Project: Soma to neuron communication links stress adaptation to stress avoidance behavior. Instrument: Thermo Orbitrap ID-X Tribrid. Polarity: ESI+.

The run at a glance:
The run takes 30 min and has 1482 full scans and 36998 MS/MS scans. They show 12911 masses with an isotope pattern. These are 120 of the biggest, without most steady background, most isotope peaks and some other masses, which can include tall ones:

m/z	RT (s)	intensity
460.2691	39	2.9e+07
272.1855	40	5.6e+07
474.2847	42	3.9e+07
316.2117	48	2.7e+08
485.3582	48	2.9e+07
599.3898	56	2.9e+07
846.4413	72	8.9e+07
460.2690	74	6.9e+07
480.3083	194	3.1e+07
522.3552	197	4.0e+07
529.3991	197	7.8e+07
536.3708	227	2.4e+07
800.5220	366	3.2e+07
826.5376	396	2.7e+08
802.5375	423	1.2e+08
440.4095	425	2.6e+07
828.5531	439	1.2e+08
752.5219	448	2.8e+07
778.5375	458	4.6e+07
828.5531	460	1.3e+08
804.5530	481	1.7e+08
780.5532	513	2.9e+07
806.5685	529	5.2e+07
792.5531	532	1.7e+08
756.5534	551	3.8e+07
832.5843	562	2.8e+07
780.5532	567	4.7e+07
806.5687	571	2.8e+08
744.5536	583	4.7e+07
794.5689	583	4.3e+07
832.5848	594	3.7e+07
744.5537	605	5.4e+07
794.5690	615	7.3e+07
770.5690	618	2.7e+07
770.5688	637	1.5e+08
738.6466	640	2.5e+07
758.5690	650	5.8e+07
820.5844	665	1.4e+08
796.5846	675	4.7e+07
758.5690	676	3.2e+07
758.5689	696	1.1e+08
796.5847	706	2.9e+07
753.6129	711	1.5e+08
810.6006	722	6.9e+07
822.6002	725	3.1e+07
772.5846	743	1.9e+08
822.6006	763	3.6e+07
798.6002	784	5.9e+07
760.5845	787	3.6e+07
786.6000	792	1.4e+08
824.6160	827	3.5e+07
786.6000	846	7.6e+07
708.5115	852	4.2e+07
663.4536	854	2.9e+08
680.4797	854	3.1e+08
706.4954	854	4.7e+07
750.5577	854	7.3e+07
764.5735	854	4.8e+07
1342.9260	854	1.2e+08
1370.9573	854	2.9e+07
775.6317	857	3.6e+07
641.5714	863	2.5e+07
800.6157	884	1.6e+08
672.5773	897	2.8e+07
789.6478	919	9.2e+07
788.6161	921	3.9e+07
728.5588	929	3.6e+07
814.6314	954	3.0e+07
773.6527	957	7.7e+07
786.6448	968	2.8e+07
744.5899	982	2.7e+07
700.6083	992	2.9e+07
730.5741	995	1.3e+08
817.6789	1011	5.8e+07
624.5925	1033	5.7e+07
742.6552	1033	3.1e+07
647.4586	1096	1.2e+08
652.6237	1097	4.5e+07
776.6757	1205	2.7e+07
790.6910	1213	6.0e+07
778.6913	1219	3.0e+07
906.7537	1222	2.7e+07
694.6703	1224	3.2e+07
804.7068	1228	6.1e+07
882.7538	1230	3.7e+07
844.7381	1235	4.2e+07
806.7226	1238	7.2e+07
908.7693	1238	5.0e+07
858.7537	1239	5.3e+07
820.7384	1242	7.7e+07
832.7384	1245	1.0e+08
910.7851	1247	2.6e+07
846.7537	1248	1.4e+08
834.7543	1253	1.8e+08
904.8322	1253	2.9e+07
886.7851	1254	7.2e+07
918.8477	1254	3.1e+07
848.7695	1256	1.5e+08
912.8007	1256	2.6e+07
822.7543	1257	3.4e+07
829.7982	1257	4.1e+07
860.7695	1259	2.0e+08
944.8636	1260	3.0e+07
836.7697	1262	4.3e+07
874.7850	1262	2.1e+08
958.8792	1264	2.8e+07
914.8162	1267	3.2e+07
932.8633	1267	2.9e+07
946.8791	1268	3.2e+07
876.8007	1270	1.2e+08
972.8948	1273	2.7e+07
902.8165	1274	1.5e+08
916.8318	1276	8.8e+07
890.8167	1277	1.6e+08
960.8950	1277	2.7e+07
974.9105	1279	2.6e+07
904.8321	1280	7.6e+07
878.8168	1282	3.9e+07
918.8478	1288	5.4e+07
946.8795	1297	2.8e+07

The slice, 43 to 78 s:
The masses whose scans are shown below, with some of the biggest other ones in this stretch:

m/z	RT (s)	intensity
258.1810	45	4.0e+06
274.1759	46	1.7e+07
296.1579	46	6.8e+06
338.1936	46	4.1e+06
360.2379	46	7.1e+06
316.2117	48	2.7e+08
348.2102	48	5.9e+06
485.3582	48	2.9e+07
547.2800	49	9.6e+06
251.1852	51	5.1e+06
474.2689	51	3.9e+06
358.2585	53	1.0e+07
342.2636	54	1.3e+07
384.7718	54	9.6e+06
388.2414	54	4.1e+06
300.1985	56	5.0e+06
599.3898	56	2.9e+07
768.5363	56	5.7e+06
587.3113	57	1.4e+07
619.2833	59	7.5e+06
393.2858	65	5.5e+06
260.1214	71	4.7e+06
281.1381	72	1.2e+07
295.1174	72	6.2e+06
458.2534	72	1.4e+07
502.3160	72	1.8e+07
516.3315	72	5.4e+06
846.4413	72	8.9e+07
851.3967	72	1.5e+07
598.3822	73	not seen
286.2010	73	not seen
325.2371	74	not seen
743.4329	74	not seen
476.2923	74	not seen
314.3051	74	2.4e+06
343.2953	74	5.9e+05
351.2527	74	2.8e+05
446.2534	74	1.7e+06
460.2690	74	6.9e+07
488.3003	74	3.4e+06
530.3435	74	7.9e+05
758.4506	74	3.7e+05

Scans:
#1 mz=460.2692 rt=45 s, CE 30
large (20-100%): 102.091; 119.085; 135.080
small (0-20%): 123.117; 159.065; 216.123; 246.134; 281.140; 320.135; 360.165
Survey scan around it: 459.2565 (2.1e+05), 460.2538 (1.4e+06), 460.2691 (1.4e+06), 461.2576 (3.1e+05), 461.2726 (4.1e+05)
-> By mass alone: 159.065 C7H11O4+, 135.080 C9H11O+, 123.117 C9H15+, 119.085 C9H11+, 102.091 C5H12NO+. Formula candidates: C26H38NO6+, score 0.90. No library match. The spectrum may be mixed.

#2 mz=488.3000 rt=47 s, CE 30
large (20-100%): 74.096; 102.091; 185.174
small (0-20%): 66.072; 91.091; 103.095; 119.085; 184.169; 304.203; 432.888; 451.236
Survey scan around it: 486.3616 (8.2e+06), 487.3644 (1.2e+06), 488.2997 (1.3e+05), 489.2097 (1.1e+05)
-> Tentative composition C28H42NO6+. This scan alone may not settle the call.

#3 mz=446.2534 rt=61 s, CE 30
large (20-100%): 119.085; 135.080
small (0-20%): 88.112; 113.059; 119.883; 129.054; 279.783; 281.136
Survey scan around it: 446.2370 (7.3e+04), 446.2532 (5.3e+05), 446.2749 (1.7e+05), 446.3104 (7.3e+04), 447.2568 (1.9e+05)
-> Ion C25H36NO6+, likely [M+NH4]+ of C25H32O6; structure open.
Ranked candidates for C25H32O6 [M+NH4]+: Cc1ccc(C2OC(C(O)CO)C3OC(c4ccc(C)c(C)c4)OC(C)C3O2)cc1C (0.13); Cc1ccc(C2OC3COC(c4ccc(C(C)C)cc4)OC3C(C(O)CO)O2)cc1C (0.09); Cc1ccc(C2OCC3OC(c4ccc(C(C)C)cc4)OC(C(O)CO)C3O2)cc1C (0.05); other (0.73)

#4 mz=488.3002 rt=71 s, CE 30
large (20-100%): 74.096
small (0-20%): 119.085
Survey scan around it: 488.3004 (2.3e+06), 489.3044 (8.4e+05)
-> Tentative composition C28H42NO6+.

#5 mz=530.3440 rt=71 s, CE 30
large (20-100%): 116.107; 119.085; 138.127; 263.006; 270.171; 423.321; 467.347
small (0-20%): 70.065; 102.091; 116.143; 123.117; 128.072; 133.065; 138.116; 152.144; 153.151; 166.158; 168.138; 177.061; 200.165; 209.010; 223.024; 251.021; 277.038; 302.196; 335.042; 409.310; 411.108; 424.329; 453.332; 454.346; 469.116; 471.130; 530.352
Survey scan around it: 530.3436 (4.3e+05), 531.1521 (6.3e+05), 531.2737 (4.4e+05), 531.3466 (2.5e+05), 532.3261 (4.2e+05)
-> By mass alone: 168.138 C10H18NO+, 138.127 C9H16N+, 119.085 C9H11+, 116.143 C7H18N+, 116.107 C6H14NO+. Formula: undetermined. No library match.

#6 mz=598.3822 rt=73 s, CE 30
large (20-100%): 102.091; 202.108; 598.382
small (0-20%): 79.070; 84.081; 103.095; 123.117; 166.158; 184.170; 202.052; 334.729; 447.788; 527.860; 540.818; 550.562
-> By mass alone: 102.091 C5H12NO+, 84.081 C5H10N+. Formula: undetermined. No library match.

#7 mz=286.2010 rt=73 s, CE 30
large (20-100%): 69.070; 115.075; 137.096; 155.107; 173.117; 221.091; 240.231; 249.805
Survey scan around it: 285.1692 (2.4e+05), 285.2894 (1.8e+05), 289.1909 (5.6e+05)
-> Tentative composition C15H28NO4+.

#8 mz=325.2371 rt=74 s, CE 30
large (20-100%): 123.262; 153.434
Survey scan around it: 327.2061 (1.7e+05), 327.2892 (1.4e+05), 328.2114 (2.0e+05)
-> Tentative composition C19H33O4+. This scan alone may not settle the call. Much of the strong signal is not assigned to this ion.

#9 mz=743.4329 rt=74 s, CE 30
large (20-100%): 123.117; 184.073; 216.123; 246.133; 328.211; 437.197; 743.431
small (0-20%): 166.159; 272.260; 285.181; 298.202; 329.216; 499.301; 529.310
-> By mass alone: 166.159 C11H20N+, 123.117 C9H15+. Formula: undetermined. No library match.

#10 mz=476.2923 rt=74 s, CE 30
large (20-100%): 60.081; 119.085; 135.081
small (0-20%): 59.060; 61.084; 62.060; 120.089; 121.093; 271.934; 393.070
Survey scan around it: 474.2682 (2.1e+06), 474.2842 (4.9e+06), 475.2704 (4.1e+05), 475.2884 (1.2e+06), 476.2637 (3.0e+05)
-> By mass alone: 135.081 C9H11O+, 119.085 C9H11+, 62.060 C2H8NO+, 60.081 C3H10N+, 59.060 C2H7N2+. Formula: undetermined. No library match.

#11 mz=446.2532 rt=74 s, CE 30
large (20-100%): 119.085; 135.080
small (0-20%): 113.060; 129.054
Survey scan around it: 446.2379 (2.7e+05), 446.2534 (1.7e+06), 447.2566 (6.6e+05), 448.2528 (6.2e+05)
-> Ion C25H36NO6+, likely [M+NH4]+ of C25H32O6; structure open.
Ranked candidates for C25H32O6 [M+NH4]+: Cc1ccc(C2OC(C(O)CO)C3OC(c4ccc(C)c(C)c4)OC(C)C3O2)cc1C (0.13); Cc1ccc(C2OC3COC(c4ccc(C(C)C)cc4)OC3C(C(O)CO)O2)cc1C (0.09); Cc1ccc(C2OCC3OC(c4ccc(C(C)C)cc4)OC(C(O)CO)C3O2)cc1C (0.05); other (0.73)

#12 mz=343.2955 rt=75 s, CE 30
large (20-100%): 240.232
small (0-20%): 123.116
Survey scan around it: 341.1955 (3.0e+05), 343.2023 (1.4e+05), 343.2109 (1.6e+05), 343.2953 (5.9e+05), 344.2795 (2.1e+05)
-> Ion formula C19H39N2O3+; adduct and structure open. Class: Carboxylic acids and derivatives.

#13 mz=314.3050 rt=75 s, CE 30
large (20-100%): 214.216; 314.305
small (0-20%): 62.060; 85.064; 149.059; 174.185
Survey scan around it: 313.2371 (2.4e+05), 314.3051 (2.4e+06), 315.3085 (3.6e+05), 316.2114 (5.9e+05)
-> Ion C19H40NO2+, likely [M+H]+ of C19H39NO2; structure open.

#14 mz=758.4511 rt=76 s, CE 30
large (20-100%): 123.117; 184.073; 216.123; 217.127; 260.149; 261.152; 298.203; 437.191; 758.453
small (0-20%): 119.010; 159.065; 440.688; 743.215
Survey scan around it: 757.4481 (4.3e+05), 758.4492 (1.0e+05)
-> By mass alone: 159.065 C7H11O4+, 123.117 C9H15+. Formula: undetermined. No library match.

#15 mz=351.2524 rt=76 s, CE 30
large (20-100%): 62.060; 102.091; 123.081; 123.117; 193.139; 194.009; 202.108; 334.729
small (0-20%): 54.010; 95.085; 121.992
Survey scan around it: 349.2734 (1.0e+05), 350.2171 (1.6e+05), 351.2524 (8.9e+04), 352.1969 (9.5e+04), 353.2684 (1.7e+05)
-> By mass alone: 123.117 C9H15+, 102.091 C5H12NO+, 95.085 C7H11+, 62.060 C2H8NO+. Formula: undetermined. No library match.

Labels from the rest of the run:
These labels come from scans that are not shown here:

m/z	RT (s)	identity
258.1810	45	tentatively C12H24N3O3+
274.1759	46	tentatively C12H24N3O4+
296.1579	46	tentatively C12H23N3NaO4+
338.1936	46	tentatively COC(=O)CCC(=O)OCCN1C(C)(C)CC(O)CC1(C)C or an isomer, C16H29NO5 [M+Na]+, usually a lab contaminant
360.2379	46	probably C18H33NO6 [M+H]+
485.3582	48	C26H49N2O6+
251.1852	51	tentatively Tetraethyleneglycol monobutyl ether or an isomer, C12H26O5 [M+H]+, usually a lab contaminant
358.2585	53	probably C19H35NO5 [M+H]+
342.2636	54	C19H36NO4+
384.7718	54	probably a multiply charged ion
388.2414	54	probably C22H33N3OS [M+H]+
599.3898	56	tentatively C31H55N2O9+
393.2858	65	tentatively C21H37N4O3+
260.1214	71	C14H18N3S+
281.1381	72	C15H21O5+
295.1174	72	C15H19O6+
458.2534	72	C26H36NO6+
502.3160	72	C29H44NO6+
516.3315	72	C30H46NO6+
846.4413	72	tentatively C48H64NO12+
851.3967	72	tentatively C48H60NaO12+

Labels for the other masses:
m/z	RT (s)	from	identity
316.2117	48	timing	probably [M+H]+ of the molecule that gives 338.1936 (tentatively COC(=O)CCC(=O)OCCN1C(C)(C)CC(O)CC1(C)C or an isomer), usually a lab contaminant
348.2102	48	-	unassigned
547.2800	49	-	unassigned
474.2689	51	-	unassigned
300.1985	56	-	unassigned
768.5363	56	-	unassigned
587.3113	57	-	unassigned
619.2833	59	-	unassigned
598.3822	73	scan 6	unassigned
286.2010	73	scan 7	tentatively C15H28NO4+ (not in the survey scan, so doubtful)
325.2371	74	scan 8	tentatively C19H33O4+ (the spectrum may be mixed) (not in the survey scan, so doubtful)
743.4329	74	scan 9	unassigned
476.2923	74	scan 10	unassigned
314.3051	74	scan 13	probably C19H39NO2 [M+H]+
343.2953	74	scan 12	C19H39N2O3+
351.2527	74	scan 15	unassigned
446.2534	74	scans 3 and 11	probably C25H32O6 [M+NH4]+
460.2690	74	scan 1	unassigned
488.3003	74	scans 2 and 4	tentatively C28H42NO6+
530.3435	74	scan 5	unassigned
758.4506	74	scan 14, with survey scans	probably an isotope peak of 757.4474

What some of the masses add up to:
- At 46 s, 2 masses probably come from one molecule, tentatively COC(=O)CCC(=O)OCCN1C(C)(C)CC(O)CC1(C)C or an isomer (C16H29NO5), usually a lab contaminant: 338.1936 [M+Na]+ and 316.2117 [M+H]+.